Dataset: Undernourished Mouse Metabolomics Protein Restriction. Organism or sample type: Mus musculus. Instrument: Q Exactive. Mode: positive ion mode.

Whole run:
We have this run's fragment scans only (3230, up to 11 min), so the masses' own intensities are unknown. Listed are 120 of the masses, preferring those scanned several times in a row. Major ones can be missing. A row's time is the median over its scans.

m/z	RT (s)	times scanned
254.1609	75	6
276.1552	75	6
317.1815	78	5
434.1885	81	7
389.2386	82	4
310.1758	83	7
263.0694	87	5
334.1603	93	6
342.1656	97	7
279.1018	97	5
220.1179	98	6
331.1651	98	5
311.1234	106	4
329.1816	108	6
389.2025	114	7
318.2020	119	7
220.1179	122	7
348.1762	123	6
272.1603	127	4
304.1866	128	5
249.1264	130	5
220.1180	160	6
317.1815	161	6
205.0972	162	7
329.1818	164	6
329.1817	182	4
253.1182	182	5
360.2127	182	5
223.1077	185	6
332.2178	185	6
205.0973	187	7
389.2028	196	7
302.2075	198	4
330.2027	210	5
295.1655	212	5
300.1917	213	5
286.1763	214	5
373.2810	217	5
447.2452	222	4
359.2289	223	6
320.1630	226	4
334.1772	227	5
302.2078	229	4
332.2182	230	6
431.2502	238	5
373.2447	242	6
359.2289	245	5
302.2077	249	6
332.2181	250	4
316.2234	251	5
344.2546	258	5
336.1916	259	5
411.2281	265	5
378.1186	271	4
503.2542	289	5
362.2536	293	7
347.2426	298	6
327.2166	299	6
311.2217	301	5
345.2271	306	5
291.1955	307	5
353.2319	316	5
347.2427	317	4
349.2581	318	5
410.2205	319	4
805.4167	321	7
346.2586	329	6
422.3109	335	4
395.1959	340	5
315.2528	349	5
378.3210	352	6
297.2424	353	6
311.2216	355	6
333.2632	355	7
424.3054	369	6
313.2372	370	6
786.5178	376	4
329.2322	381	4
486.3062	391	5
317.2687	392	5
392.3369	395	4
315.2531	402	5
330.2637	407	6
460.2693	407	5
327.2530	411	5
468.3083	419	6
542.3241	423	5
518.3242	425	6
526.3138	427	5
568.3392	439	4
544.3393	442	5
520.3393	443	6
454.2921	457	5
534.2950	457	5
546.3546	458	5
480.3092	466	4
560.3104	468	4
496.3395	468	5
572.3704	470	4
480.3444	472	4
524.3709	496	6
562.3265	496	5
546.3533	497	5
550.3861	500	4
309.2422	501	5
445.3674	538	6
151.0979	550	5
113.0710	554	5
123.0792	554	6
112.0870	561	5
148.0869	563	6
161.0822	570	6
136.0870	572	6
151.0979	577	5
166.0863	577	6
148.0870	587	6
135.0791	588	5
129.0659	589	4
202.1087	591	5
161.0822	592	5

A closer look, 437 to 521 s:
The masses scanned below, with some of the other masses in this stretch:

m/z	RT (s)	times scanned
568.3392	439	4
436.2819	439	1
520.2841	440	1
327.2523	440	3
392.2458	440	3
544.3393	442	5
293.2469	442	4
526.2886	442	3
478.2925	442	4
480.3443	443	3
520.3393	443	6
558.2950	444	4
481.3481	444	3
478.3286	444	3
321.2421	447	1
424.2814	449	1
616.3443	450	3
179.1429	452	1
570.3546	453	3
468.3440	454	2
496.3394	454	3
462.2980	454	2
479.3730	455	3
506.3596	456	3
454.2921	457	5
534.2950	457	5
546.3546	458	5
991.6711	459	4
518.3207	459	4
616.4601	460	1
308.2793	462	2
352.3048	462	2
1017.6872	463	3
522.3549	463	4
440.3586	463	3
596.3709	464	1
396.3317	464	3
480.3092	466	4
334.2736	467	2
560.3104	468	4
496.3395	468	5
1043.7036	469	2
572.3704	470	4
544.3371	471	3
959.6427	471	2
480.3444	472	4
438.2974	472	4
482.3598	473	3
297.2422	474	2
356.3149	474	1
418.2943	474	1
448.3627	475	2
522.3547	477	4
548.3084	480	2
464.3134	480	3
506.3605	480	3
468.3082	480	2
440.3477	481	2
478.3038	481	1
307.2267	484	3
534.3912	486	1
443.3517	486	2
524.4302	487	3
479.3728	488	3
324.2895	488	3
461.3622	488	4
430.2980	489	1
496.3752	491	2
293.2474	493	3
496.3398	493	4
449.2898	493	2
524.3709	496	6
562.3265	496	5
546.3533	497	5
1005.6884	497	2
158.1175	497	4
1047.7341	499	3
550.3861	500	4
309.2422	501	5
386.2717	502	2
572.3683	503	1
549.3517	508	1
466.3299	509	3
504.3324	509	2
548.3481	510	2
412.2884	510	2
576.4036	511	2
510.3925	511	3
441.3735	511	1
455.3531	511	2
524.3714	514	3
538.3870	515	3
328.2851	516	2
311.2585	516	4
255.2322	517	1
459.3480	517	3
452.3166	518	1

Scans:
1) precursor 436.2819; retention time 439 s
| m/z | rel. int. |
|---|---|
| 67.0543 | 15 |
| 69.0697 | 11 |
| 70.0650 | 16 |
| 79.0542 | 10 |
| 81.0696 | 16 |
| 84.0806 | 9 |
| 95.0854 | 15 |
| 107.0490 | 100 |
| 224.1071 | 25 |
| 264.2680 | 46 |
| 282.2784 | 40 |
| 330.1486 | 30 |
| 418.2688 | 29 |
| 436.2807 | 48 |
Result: Tentative composition C21H43NO6P+. This ion alone may not settle the call.
Peaks: 436.2807 = C21H43NO6P+ precursor; 282.2784 = C18H36NO+; 264.2680 = C18H34N+; 107.0490 = C7H7O+; 95.0854 = C7H11+; 84.0806 = C5H10N+; 81.0696 = C6H9+; 79.0542 = C6H7+; 70.0650 = C4H8N+; 69.0697 = C5H9+; 67.0543 = C5H7+

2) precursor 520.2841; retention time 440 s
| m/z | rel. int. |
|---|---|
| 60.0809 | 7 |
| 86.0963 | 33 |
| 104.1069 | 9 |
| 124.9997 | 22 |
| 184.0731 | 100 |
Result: Low-mass fragments fit 104.1069 C5H14NO+, 86.0963 C5H12N+, 60.0809 C3H10N+.

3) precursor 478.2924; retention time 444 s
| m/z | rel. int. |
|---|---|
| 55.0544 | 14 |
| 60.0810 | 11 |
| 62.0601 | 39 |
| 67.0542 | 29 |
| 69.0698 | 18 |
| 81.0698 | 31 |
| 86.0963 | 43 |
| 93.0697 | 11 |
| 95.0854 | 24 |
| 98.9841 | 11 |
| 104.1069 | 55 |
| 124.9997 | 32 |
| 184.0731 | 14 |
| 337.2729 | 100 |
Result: The ion is C23H45NO7P+.
Peaks: 337.2729 = C21H37O3+; 184.0731 = C5H15NO4P+; 124.9997 = C2H6O4P+; 104.1069 = C5H14NO+; 98.9841 = H4O4P+; 95.0854 = C7H11+; 93.0697 = C7H9+; 86.0963 = C5H12N+; 81.0698 = C6H9+; 69.0698 = C5H9+; 67.0542 = C5H7+; 62.0601 = C2H8NO+; 60.0810 = C3H10N+; 55.0544 = C4H7+

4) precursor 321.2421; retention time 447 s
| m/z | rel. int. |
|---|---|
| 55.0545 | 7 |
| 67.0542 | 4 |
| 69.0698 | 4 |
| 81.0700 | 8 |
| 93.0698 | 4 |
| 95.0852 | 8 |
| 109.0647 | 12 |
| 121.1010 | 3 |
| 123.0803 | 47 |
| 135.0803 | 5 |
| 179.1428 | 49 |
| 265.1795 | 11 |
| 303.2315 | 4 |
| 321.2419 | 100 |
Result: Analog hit: FA 18:2;O | [M+H-H2O]+ | delta +42.0106 | +C2H2O. Ion formula C20H33O3+. The link is tentative.
Peaks: 321.2419 = C20H33O3+ precursor; 303.2315 = C20H31O2+; 179.1428 = C12H19O+; 135.0803 = C9H11O+; 123.0803 = C8H11O+; 121.1010 = C9H13+; 109.0647 = C7H9O+; 95.0852 = C7H11+; 93.0698 = C7H9+; 81.0700 = C6H9+; 69.0698 = C5H9+; 67.0542 = C5H7+; 55.0545 = C4H7+

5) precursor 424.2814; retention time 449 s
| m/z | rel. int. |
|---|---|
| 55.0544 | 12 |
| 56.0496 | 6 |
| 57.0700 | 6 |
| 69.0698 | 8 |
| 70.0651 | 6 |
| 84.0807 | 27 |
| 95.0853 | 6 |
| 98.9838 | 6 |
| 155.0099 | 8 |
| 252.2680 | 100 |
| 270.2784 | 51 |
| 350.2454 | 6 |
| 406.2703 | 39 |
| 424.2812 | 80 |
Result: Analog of LPE O-16:1; mass difference -14.0157, -CH2. That gives C20H42NO6P ([M+H]+). Probably one CH2 fewer (demethylated form or lower homolog); the site is not known. The formula is firmer than the structure.
Peaks: 424.2812 = C20H43NO6P+ precursor; 406.2703 = C20H41NO5P+; 350.2454 = C17H37NO4P+; 270.2784 = C17H36NO+; 252.2680 = C17H34N+; 155.0099 = C3H8O5P+; 98.9838 = H4O4P+; 95.0853 = C7H11+; 84.0807 = C5H10N+; 70.0651 = C4H8N+; 69.0698 = C5H9+

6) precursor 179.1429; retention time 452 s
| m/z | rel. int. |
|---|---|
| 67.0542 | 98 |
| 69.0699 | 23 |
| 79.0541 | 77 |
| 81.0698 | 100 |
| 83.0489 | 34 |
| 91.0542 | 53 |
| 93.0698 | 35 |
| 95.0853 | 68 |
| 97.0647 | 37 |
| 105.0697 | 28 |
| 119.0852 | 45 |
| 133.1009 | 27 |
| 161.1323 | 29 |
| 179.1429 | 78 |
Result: The ion is C12H19O+. May be an in-source fragment.
Peaks: 179.1429 = C12H19O+ precursor; 161.1323 = C12H17+; 133.1009 = C10H13+; 119.0852 = C9H11+; 105.0697 = C8H9+; 97.0647 = C6H9O+; 95.0853 = C7H11+; 93.0698 = C7H9+; 91.0542 = C7H7+; 83.0489 = C5H7O+; 81.0698 = C6H9+; 79.0541 = C6H7+; 69.0699 = C5H9+; 67.0542 = C5H7+

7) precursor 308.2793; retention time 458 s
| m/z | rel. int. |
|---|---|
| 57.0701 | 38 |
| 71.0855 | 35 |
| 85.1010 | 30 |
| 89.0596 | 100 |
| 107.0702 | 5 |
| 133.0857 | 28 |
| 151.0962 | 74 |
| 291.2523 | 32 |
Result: Likely formula C16H34O4 ([M+NH4]+, ion C16H38NO4+).
Peaks: 291.2523 = C16H35O4+; 151.0962 = C6H15O4+; 107.0702 = C4H11O3+; 85.1010 = C6H13+; 71.0855 = C5H11+; 57.0701 = C4H9+
Possible structures for C16H34O4 [M+NH4]+ (probability): 49% 2-[2-(2-decoxyethoxy)ethoxy]ethanol, CCCCCCCCCCOCCOCCOCCO; 14% 2-[2-[2-(8-methylnonoxy)ethoxy]ethoxy]ethanol, CC(C)CCCCCCCOCCOCCOCCO; 6% 2-[2-[2-(3-methylnonoxy)ethoxy]ethoxy]ethanol, CCCCCCC(C)CCOCCOCCOCCO; 4% 2-[2-[2-(7-methylnonoxy)ethoxy]ethoxy]ethanol, CCC(C)CCCCCCOCCOCCOCCO; 27% something else

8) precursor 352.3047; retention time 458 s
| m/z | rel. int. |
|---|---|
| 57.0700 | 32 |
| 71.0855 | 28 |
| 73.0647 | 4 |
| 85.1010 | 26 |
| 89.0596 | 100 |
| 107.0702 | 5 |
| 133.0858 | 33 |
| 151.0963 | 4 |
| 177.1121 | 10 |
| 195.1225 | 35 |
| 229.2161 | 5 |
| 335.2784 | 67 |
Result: Likely formula C18H38O5 ([M+NH4]+, ion C18H42NO5+).
Peaks: 335.2784 = C18H39O5+; 195.1225 = C8H19O5+; 151.0963 = C6H15O4+; 107.0702 = C4H11O3+; 85.1010 = C6H13+; 73.0647 = C4H9O+; 71.0855 = C5H11+; 57.0700 = C4H9+
Possible structures for C18H38O5 [M+NH4]+ (probability): 37% 2-[2-[2-(2-decoxyethoxy)ethoxy]ethoxy]ethanol, CCCCCCCCCCOCCOCCOCCOCCO; 5% 2-[2-[2-[2-(8-methylnonoxy)ethoxy]ethoxy]ethoxy]ethanol, CC(C)CCCCCCCOCCOCCOCCOCCO; 58% something else

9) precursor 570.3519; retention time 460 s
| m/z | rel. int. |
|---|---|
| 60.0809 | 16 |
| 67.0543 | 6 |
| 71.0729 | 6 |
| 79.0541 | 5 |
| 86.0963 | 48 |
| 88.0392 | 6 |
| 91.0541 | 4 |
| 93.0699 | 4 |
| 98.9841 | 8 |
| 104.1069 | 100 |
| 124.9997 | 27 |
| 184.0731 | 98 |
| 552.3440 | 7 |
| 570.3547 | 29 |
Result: Likely formula C30H52NO7P ([M+H]+, ion C30H53NO7P+). Class: Glycerophospholipids.
Peaks: 570.3547 = C30H53NO7P+ precursor; 552.3440 = C30H51NO6P+; 184.0731 = C5H15NO4P+; 124.9997 = C2H6O4P+; 104.1069 = C5H14NO+; 98.9841 = H4O4P+; 93.0699 = C7H9+; 91.0541 = C7H7+; 88.0392 = C3H6NO2+; 86.0963 = C5H12N+; 79.0541 = C6H7+; 67.0543 = C5H7+; 60.0809 = C3H10N+

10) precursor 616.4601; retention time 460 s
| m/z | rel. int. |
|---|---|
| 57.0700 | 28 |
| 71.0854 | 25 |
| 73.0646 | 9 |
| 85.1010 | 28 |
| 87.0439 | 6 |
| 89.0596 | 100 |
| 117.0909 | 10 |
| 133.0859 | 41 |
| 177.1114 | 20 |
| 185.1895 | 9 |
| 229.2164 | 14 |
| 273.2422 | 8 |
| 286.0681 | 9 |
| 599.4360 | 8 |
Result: Likely formula C30H62O11 ([M+NH4]+, ion C30H66NO11+).
Peaks: 599.4360 = C30H63O11+; 273.2422 = C16H33O3+; 229.2164 = C14H29O2+; 185.1895 = C12H25O+; 177.1114 = C8H17O4+; 133.0859 = C6H13O3+; 117.0909 = C6H13O2+; 89.0596 = C4H9O2+; 87.0439 = C4H7O2+; 85.1010 = C6H13+; 73.0646 = C4H9O+; 71.0854 = C5H11+; 57.0700 = C4H9+
Possible structures for C30H62O11 [M+NH4]+ (probability): 46% CCCCCCCCCCOCCOCCOCCOCCOCCOCCOCCOCCOCCOCCO; 54% something else

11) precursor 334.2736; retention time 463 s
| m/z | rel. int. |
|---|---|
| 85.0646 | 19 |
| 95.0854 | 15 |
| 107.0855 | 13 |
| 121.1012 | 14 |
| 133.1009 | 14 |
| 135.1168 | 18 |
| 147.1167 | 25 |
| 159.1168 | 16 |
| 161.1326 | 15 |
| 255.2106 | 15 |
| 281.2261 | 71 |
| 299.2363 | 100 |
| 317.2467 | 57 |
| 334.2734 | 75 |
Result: The ion is C21H36NO2+.
Peaks: 334.2734 = C21H36NO2+ precursor; 317.2467 = C21H33O2+; 299.2363 = C21H31O+; 281.2261 = C21H29+; 255.2106 = C19H27+; 161.1326 = C12H17+; 159.1168 = C12H15+; 147.1167 = C11H15+; 135.1168 = C10H15+; 133.1009 = C10H13+; 121.1012 = C9H13+; 107.0855 = C8H11+; 95.0854 = C7H11+; 85.0646 = C5H9O+

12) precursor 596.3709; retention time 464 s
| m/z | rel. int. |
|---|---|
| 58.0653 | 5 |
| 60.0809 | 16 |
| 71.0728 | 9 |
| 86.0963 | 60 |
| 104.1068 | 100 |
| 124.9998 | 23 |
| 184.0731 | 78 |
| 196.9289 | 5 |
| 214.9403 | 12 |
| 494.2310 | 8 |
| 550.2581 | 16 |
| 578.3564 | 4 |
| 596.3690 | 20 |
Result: Lipid: LPC 24:6 (C32H54NO7P, [M+H]+). Double-bond position and branching are not determined.
Peaks: 596.3690 = C32H55NO7P+ precursor; 184.0731 = C5H15NO4P+; 124.9998 = C2H6O4P+; 104.1068 = C5H14NO+; 86.0963 = C5H12N+; 60.0809 = C3H10N+; 58.0653 = C3H8N+

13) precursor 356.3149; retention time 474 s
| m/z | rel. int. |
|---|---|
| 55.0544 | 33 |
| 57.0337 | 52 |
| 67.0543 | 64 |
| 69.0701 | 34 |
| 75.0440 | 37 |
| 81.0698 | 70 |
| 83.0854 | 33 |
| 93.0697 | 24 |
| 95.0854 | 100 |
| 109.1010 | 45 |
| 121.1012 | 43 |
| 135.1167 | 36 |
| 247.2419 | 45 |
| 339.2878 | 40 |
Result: Likely formula C21H38O3 ([M+NH4]+, ion C21H42NO3+).
Peaks: 339.2878 = C21H39O3+; 247.2419 = C18H31+; 135.1167 = C10H15+; 121.1012 = C9H13+; 109.1010 = C8H13+; 95.0854 = C7H11+; 93.0697 = C7H9+; 83.0854 = C6H11+; 81.0698 = C6H9+; 75.0440 = C3H7O2+; 69.0701 = C5H9+; 67.0543 = C5H7+; 57.0337 = C3H5O+; 55.0544 = C4H7+

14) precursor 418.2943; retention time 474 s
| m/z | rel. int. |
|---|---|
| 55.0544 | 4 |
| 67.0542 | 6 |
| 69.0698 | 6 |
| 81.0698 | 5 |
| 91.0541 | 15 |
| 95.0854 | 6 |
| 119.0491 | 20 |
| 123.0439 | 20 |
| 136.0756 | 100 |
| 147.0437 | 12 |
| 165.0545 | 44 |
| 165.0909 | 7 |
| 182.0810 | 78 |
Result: Likely formula C25H39NO4 ([M+H]+, ion C25H40NO4+).
Peaks: 182.0810 = C9H12NO3+; 165.0909 = C10H13O2+; 165.0545 = C9H9O3+; 147.0437 = C9H7O2+; 136.0756 = C8H10NO+; 123.0439 = C7H7O2+; 119.0491 = C8H7O+; 95.0854 = C7H11+; 91.0541 = C7H7+; 81.0698 = C6H9+; 69.0698 = C5H9+; 67.0542 = C5H7+; 55.0544 = C4H7+

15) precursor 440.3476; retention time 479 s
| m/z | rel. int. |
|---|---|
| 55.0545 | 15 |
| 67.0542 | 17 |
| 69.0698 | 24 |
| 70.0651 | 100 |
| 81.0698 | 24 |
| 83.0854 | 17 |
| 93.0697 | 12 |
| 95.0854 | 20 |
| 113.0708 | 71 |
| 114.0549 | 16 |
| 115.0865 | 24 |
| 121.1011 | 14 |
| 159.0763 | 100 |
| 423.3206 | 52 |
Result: C24H45N3O4, seen as [M+H]+: FA 18:1 amide of citrulline.
Peaks: 159.0763 = C6H11N2O3+; 121.1011 = C9H13+; 115.0865 = C5H11N2O+; 114.0549 = C5H8NO2+; 113.0708 = C5H9N2O+; 95.0854 = C7H11+; 93.0697 = C7H9+; 83.0854 = C6H11+; 81.0698 = C6H9+; 70.0651 = C4H8N+; 69.0698 = C5H9+; 67.0542 = C5H7+; 55.0545 = C4H7+

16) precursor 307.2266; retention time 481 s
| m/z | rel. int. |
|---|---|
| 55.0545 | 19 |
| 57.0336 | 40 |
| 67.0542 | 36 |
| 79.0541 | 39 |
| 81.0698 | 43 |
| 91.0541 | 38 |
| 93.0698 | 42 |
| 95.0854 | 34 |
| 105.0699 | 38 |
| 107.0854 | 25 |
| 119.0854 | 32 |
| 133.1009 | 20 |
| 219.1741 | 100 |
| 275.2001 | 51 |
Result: The ion is C19H31O3+.
Peaks: 275.2001 = C18H27O2+; 219.1741 = C15H23O+; 133.1009 = C10H13+; 119.0854 = C9H11+; 107.0854 = C8H11+; 105.0699 = C8H9+; 95.0854 = C7H11+; 93.0698 = C7H9+; 91.0541 = C7H7+; 81.0698 = C6H9+; 79.0541 = C6H7+; 67.0542 = C5H7+; 57.0336 = C3H5O+; 55.0545 = C4H7+

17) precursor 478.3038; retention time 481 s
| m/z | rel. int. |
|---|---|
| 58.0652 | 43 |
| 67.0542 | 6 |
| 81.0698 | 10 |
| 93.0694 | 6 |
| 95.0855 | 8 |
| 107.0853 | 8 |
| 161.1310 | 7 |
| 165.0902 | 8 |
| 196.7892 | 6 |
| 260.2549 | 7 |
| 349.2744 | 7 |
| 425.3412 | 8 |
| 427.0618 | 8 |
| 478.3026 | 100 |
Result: Comes out with scan 15, and the two masses fit one molecule, C24H45N3O4, as [M+H]+ there and [M+K]+ here. So this ion is probably C24H45KN3O4+.
Peaks: 478.3026 = C24H45KN3O4+ precursor; 349.2744 = C22H37O3+; 165.0902 = C10H13O2+; 107.0853 = C8H11+; 95.0855 = C7H11+; 93.0694 = C7H9+; 81.0698 = C6H9+; 67.0542 = C5H7+; 58.0652 = C3H8N+

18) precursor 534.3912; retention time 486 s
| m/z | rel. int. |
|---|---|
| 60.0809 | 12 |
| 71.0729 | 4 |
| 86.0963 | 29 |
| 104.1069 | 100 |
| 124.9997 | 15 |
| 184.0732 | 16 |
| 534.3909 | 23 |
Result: The ion is C28H57NO6P+.
Peaks: 534.3909 = C28H57NO6P+ precursor; 184.0732 = C5H15NO4P+; 124.9997 = C2H6O4P+; 104.1069 = C5H14NO+; 86.0963 = C5H12N+; 60.0809 = C3H10N+

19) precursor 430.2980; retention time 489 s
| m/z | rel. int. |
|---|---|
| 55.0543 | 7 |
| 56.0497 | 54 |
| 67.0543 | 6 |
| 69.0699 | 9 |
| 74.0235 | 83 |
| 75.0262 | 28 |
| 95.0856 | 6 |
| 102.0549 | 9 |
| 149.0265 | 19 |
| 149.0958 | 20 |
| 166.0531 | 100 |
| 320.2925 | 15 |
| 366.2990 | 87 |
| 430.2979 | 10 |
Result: Likely formula C23H43NO4S ([M+H]+, ion C23H44NO4S+). Class: Carboxylic acids and derivatives.
Peaks: 430.2979 = C23H44NO4S+ precursor; 366.2990 = C22H40NO3+; 166.0531 = C5H12NO3S+; 149.0958 = C10H13O+; 149.0265 = C5H9O3S+; 102.0549 = C4H8NO2+; 95.0856 = C7H11+; 74.0235 = C2H4NO2+; 69.0699 = C5H9+; 67.0543 = C5H7+; 56.0497 = C3H6N+; 55.0543 = C4H7+

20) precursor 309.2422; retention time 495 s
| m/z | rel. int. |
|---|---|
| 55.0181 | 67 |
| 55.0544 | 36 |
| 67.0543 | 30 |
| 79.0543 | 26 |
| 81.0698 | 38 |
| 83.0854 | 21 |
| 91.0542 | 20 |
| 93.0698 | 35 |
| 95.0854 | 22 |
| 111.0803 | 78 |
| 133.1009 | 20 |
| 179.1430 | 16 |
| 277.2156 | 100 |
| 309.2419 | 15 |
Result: The ion is C19H33O3+.
Peaks: 309.2419 = C19H33O3+ precursor; 277.2156 = C18H29O2+; 179.1430 = C12H19O+; 133.1009 = C10H13+; 111.0803 = C7H11O+; 95.0854 = C7H11+; 93.0698 = C7H9+; 91.0542 = C7H7+; 83.0854 = C6H11+; 81.0698 = C6H9+; 79.0543 = C6H7+; 67.0543 = C5H7+; 55.0544 = C4H7+; 55.0181 = C3H3O+

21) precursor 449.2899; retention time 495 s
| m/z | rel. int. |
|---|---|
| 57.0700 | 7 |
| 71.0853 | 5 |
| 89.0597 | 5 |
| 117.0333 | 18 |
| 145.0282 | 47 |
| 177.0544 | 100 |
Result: Likely formula C26H40O6 ([M+H]+, ion C26H41O6+).
Peaks: 177.0544 = C10H9O3+; 145.0282 = C9H5O2+; 117.0333 = C8H5O+; 71.0853 = C5H11+; 57.0700 = C4H9+
Possible structures for C26H40O6 [M+H]+ (probability): 48% 16-feruloyloxypalmitic acid, COc1cc(C=CC(=O)OCCCCCCCCCCCCCCCC(=O)O)ccc1O; 3% COC(=O)CCCCCCCCCCCCCCOC(=O)C=Cc1ccc(O)c(OC)c1 (in silico); 49% something else

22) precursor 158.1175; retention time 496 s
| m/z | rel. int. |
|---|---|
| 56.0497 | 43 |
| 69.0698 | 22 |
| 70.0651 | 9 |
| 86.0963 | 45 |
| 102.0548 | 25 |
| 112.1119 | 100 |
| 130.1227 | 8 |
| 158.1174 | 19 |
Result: Likely formula C8H15NO2 ([M+H]+, ion C8H16NO2+).
Peaks: 158.1174 = C8H16NO2+ precursor; 130.1227 = C7H16NO+; 112.1119 = C7H14N+; 102.0548 = C4H8NO2+; 86.0963 = C5H12N+; 70.0651 = C4H8N+; 69.0698 = C5H9+; 56.0497 = C3H6N+
Possible structures for C8H15NO2 [M+H]+ (probability): 13% 2-(ethenylamino)-4-methylpentanoic acid, C=CNC(CC(C)C)C(=O)O; 4% 2-methyl-4-(2-methylpropyl)-1,3-oxazolidin-5-one, CC(C)CC1NC(C)OC1=O; 83% something else

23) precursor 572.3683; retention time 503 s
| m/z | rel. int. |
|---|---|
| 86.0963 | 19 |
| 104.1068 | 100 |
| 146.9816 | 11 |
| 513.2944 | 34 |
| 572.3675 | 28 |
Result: Likely formula C28H56NO7P ([M+Na]+, ion C28H56NNaO7P+).
Peaks: 572.3675 = C28H56NNaO7P+ precursor; 513.2944 = C25H47NaO7P+; 146.9816 = C2H5NaO4P+; 104.1068 = C5H14NO+; 86.0963 = C5H12N+

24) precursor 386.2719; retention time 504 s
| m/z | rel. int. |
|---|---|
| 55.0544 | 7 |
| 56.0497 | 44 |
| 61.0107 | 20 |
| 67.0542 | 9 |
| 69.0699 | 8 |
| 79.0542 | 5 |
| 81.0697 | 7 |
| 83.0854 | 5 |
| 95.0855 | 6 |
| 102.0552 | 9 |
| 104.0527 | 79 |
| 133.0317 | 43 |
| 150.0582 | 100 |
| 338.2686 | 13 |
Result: Likely formula C21H39NO3S ([M+H]+, ion C21H40NO3S+).
Peaks: 338.2686 = C20H36NO3+; 150.0582 = C5H12NO2S+; 133.0317 = C5H9O2S+; 104.0527 = C4H10NS+; 102.0552 = C4H8NO2+; 95.0855 = C7H11+; 83.0854 = C6H11+; 81.0697 = C6H9+; 79.0542 = C6H7+; 69.0699 = C5H9+; 67.0542 = C5H7+; 61.0107 = C2H5S+; 56.0497 = C3H6N+; 55.0544 = C4H7+

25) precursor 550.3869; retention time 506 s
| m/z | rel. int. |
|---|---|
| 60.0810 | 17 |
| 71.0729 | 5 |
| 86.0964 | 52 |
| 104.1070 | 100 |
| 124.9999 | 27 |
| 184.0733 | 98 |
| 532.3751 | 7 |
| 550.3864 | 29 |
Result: Comes out with scan 23, and the two masses fit one molecule, C28H56NO7P, as [M+Na]+ there and [M+H]+ here. Level 3: LPC 20:1 | C28H56NO7P | [M+H]+. Double-bond position and branching are not determined.
Peaks: 550.3864 = C28H57NO7P+ precursor; 532.3751 = C28H55NO6P+; 184.0733 = C5H15NO4P+; 124.9999 = C2H6O4P+; 104.1070 = C5H14NO+; 86.0964 = C5H12N+; 60.0810 = C3H10N+

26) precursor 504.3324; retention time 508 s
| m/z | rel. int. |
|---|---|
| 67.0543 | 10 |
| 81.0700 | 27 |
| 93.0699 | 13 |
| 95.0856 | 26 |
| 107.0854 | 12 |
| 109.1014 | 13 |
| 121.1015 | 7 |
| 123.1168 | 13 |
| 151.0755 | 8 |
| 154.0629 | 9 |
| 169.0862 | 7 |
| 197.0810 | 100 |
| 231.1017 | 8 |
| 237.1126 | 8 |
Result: The ion is C29H46NO6+.
Peaks: 237.1126 = C13H17O4+; 231.1017 = C14H15O3+; 197.0810 = C10H13O4+; 169.0862 = C9H13O3+; 151.0755 = C9H11O2+; 123.1168 = C9H15+; 121.1015 = C9H13+; 109.1014 = C8H13+; 107.0854 = C8H11+; 95.0856 = C7H11+; 93.0699 = C7H9+; 81.0700 = C6H9+; 67.0543 = C5H7+

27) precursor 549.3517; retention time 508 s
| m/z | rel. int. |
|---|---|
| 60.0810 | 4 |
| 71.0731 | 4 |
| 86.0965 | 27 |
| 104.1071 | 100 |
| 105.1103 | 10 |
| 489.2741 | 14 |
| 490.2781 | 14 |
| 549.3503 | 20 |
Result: Mass differences fit C3H9N to 490.2781. Low-mass fragments fit 104.1071 C5H14NO+, 86.0965 C5H12N+. Often a marker: 104.1071 (choline); isomers are possible.

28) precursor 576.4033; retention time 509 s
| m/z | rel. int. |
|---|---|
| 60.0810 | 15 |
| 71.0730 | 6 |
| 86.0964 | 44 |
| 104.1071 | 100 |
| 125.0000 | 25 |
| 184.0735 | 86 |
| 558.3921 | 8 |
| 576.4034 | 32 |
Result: Lipid: LPC 22:2 (C30H58NO7P, [M+H]+).
Peaks: 576.4034 = C30H59NO7P+ precursor; 558.3921 = C30H57NO6P+; 184.0735 = C5H15NO4P+; 125.0000 = C2H6O4P+; 104.1071 = C5H14NO+; 86.0964 = C5H12N+; 60.0810 = C3H10N+

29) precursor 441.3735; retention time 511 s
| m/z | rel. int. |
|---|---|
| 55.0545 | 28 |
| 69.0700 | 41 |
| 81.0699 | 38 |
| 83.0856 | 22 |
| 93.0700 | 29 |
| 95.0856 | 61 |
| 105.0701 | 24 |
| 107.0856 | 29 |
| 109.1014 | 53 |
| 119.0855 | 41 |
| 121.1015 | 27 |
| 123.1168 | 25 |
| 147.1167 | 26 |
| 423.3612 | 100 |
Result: The ion is C30H49O2+.
Peaks: 423.3612 = C30H47O+; 147.1167 = C11H15+; 123.1168 = C9H15+; 121.1015 = C9H13+; 119.0855 = C9H11+; 109.1014 = C8H13+; 107.0856 = C8H11+; 105.0701 = C8H9+; 95.0856 = C7H11+; 93.0700 = C7H9+; 83.0856 = C6H11+; 81.0699 = C6H9+; 69.0700 = C5H9+; 55.0545 = C4H7+

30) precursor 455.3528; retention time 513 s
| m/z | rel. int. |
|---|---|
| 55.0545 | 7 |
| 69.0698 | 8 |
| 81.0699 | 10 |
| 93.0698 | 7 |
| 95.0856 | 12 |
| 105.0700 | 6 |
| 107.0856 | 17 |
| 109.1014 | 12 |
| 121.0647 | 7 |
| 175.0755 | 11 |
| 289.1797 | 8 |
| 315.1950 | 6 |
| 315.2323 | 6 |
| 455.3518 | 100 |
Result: The ion is C30H47O3+.
Peaks: 455.3518 = C30H47O3+ precursor; 315.2323 = C21H31O2+; 315.1950 = C20H27O3+; 289.1797 = C18H25O3+; 175.0755 = C11H11O2+; 121.0647 = C8H9O+; 109.1014 = C8H13+; 107.0856 = C8H11+; 105.0700 = C8H9+; 95.0856 = C7H11+; 93.0698 = C7H9+; 81.0699 = C6H9+; 69.0698 = C5H9+; 55.0545 = C4H7+

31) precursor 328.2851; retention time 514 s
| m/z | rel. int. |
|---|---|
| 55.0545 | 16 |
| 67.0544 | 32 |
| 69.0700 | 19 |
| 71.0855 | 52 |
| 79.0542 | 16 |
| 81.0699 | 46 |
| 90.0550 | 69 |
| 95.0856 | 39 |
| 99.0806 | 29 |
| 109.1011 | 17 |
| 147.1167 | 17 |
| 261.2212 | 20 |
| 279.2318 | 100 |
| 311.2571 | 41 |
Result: The ion is C19H38NO3+.
Peaks: 311.2571 = C19H35O3+; 279.2318 = C18H31O2+; 261.2212 = C18H29O+; 147.1167 = C11H15+; 109.1011 = C8H13+; 99.0806 = C6H11O+; 95.0856 = C7H11+; 81.0699 = C6H9+; 79.0542 = C6H7+; 71.0855 = C5H11+; 69.0700 = C5H9+; 67.0544 = C5H7+; 55.0545 = C4H7+

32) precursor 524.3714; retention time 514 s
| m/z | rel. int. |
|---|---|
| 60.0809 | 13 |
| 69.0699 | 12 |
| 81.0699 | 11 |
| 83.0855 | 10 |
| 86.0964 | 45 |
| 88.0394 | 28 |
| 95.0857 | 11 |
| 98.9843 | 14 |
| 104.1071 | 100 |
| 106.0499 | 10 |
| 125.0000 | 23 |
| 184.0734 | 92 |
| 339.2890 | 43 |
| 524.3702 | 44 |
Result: lysophosphatidylcholine; LPC 18:0; C26H54NO7P; [M+H]+.
Peaks: 524.3702 = C26H55NO7P+ precursor; 339.2890 = C21H39O3+; 184.0734 = C5H15NO4P+; 125.0000 = C2H6O4P+; 106.0499 = C3H8NO3+; 104.1071 = C5H14NO+; 98.9843 = H4O4P+; 95.0857 = C7H11+; 88.0394 = C3H6NO2+; 86.0964 = C5H12N+; 83.0855 = C6H11+; 81.0699 = C6H9+; 69.0699 = C5H9+; 60.0809 = C3H10N+

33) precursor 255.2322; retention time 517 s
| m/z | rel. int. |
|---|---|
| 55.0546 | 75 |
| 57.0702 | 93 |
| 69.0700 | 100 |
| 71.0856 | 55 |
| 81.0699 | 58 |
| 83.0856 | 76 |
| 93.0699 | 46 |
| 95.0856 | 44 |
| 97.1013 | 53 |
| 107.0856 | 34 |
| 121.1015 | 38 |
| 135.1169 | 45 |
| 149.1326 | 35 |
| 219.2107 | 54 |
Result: The ion is C16H31O2+.
Peaks: 219.2107 = C16H27+; 135.1169 = C10H15+; 121.1015 = C9H13+; 107.0856 = C8H11+; 97.1013 = C7H13+; 95.0856 = C7H11+; 93.0699 = C7H9+; 83.0856 = C6H11+; 81.0699 = C6H9+; 71.0856 = C5H11+; 69.0700 = C5H9+; 57.0702 = C4H9+; 55.0546 = C4H7+

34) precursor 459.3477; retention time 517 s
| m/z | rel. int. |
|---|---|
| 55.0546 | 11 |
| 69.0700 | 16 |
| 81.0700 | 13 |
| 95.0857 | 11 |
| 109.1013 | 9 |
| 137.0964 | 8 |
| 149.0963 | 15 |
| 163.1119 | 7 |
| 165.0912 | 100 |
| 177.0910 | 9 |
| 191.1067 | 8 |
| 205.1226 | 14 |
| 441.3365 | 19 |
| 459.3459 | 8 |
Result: The ion is C29H47O4+.
Peaks: 459.3459 = C29H47O4+ precursor; 441.3365 = C29H45O3+; 205.1226 = C13H17O2+; 191.1067 = C12H15O2+; 177.0910 = C11H13O2+; 165.0912 = C10H13O2+; 163.1119 = C11H15O+; 149.0963 = C10H13O+; 137.0964 = C9H13O+; 109.1013 = C8H13+; 95.0857 = C7H11+; 81.0700 = C6H9+; 69.0700 = C5H9+; 55.0546 = C4H7+

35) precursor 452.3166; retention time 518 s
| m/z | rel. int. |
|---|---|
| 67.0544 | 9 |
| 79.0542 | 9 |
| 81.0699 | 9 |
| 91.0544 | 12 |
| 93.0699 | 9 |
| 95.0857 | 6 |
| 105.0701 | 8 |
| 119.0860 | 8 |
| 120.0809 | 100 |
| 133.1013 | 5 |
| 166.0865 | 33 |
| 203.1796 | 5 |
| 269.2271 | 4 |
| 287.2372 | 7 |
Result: Likely formula C29H41NO3 ([M+H]+, ion C29H42NO3+). Class: Carboxylic acids and derivatives.
Peaks: 287.2372 = C20H31O+; 269.2271 = C20H29+; 203.1796 = C15H23+; 166.0865 = C9H12NO2+; 133.1013 = C10H13+; 120.0809 = C8H10N+; 119.0860 = C9H11+; 105.0701 = C8H9+; 95.0857 = C7H11+; 93.0699 = C7H9+; 91.0544 = C7H7+; 81.0699 = C6H9+; 79.0542 = C6H7+; 67.0544 = C5H7+

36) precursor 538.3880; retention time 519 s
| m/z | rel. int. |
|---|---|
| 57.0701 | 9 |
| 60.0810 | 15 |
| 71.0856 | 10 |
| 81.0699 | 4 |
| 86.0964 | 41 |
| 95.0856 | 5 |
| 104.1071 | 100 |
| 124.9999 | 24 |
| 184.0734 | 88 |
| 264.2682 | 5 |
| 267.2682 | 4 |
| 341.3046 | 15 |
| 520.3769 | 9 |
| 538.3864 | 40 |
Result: Lipid: LPC 19:0 (C27H56NO7P, [M+H]+). The spectrum gives chain length, not branching or attachment site.
Peaks: 538.3864 = C27H57NO7P+ precursor; 520.3769 = C27H55NO6P+; 341.3046 = C21H41O3+; 267.2682 = C18H35O+; 264.2682 = C18H34N+; 184.0734 = C5H15NO4P+; 124.9999 = C2H6O4P+; 104.1071 = C5H14NO+; 95.0856 = C7H11+; 86.0964 = C5H12N+; 81.0699 = C6H9+; 71.0856 = C5H11+; 60.0810 = C3H10N+; 57.0701 = C4H9+

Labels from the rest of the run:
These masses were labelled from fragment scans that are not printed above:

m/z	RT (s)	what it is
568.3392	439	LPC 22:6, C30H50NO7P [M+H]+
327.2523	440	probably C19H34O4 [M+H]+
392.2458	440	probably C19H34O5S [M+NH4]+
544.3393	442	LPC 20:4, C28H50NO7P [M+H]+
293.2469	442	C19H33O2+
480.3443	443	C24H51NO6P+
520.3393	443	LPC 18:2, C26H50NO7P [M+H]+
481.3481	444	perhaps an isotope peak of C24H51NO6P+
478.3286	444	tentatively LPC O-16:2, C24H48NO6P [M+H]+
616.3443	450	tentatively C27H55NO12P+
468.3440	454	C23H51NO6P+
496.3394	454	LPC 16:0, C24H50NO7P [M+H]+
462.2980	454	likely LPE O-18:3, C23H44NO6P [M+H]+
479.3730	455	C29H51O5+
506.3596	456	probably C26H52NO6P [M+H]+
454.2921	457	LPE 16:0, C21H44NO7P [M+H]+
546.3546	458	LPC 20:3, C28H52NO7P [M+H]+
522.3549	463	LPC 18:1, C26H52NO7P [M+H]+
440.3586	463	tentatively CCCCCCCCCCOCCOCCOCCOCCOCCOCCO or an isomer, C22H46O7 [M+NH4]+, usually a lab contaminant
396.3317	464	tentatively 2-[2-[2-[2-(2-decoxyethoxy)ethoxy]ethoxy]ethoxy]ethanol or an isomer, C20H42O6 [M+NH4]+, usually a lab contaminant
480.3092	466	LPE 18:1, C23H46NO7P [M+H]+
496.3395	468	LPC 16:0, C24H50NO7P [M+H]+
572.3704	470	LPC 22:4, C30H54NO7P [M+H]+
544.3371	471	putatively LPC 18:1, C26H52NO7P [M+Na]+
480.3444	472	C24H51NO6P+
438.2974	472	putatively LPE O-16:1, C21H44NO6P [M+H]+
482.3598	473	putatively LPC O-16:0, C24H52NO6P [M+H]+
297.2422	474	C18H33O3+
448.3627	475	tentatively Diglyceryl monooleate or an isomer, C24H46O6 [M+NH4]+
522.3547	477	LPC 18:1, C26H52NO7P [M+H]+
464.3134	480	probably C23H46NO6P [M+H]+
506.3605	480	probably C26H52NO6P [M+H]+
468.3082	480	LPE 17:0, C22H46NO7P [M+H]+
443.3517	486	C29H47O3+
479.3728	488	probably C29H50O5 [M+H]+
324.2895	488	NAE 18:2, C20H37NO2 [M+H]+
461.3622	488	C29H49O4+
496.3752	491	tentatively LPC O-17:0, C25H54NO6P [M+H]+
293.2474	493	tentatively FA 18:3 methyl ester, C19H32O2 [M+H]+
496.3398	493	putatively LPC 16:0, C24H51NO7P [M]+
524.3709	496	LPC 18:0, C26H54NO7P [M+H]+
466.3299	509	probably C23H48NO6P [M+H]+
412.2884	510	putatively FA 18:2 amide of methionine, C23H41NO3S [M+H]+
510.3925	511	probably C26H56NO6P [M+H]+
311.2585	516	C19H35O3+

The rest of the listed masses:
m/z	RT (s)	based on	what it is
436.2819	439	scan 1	tentatively C21H43NO6P+
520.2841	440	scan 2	no label
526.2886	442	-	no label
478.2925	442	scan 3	C23H45NO7P+
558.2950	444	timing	probably [M+K]+ of the molecule that gives 520.3393 (LPC 18:2)
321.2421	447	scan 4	C20H33O3+
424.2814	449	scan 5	probably C20H42NO6P [M+H]+
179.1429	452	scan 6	C12H19O+
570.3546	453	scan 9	probably C30H52NO7P [M+H]+
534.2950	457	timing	probably [M+K]+ of the molecule that gives 496.3394 (LPC 16:0)
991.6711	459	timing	probably [2M+H]+ of the molecule that gives 496.3394 (LPC 16:0)
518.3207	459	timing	probably [M+Na]+ of the molecule that gives 496.3394 (LPC 16:0)
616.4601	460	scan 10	probably C30H62O11 [M+NH4]+
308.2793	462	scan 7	probably C16H34O4 [M+NH4]+, in a PEG-type series, so probably a contaminant
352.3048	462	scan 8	probably C18H38O5 [M+NH4]+, in a PEG-type series, so probably a contaminant
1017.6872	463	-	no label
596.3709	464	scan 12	LPC 24:6, C32H54NO7P [M+H]+
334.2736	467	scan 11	C21H36NO2+
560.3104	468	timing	probably [M+K]+ of the molecule that gives 544.3371 (putatively LPC 18:1)
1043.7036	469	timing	probably [2M+H]+ of the molecule that gives 544.3371 (putatively LPC 18:1)
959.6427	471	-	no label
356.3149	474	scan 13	probably C21H38O3 [M+NH4]+
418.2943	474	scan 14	probably C25H39NO4 [M+H]+
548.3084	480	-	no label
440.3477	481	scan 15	putatively FA 18:1 amide of citrulline, C24H45N3O4 [M+H]+
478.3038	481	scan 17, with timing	probably [M+K]+ of the molecule that gives 440.3477 (putatively FA 18:1 amide of citrulline)
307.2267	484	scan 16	C19H31O3+
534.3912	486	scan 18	C28H57NO6P+
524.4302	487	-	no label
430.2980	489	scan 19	probably C23H43NO4S [M+H]+
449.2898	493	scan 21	probably C26H40O6 [M+H]+
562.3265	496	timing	probably [M+K]+ of the molecule that gives 524.3709 (LPC 18:0)
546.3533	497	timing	probably [M+Na]+ of the molecule that gives 524.3709 (LPC 18:0)
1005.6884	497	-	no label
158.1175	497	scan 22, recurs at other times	probably C8H15NO2 [M+H]+ (perhaps background, or a peak's tail)
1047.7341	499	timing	probably [2M+H]+ of the molecule that gives 524.3709 (LPC 18:0)
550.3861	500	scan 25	LPC 20:1, C28H56NO7P [M+H]+
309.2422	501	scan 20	C19H33O3+
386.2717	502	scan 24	probably C21H39NO3S [M+H]+
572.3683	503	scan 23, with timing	probably [M+Na]+ of the molecule that gives 550.3861 (LPC 20:1)
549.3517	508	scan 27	no label
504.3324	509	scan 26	C29H46NO6+
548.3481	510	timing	probably [M+K]+ of the molecule that gives 510.3925 (C26H56NO6P)
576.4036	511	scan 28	LPC 22:2, C30H58NO7P [M+H]+
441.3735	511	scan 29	C30H49O2+
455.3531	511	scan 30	C30H47O3+
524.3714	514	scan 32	LPC 18:0, C26H54NO7P [M+H]+
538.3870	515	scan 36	LPC 19:0, C27H56NO7P [M+H]+
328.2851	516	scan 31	C19H38NO3+
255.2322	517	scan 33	C16H31O2+
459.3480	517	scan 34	C29H47O4+
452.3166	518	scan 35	probably C29H41NO3 [M+H]+

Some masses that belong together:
- At 443 s, 2 masses probably come from one molecule, LPC 18:2 (C26H50NO7P): 520.3393 [M+H]+ and 558.2950 [M+K]+.
- At 454 s, 4 masses probably come from one molecule, LPC 16:0 (C24H50NO7P): 496.3394 [M+H]+, 518.3207 [M+Na]+, 534.2950 [M+K]+ and 991.6711 [2M+H]+.
- At 471 s, 3 masses probably come from one molecule, putatively LPC 18:1 (C26H52NO7P): 544.3371 [M+Na]+, 560.3104 [M+K]+ and 1043.7036 [2M+H]+.
- At 481 s, 2 masses probably come from one molecule, putatively FA 18:1 amide of citrulline (C24H45N3O4): 440.3477 [M+H]+ and 478.3038 [M+K]+.
- At 496 s, 4 masses probably come from one molecule, LPC 18:0 (C26H54NO7P): 524.3709 [M+H]+, 546.3533 [M+Na]+, 562.3265 [M+K]+ and 1047.7341 [2M+H]+.
- At 500 s, 2 masses probably come from one molecule, LPC 20:1 (C28H56NO7P): 550.3861 [M+H]+ and 572.3683 [M+Na]+.
- At 511 s, 2 masses probably come from one molecule, C26H56NO6P: 510.3925 [M+H]+ and 548.3481 [M+K]+.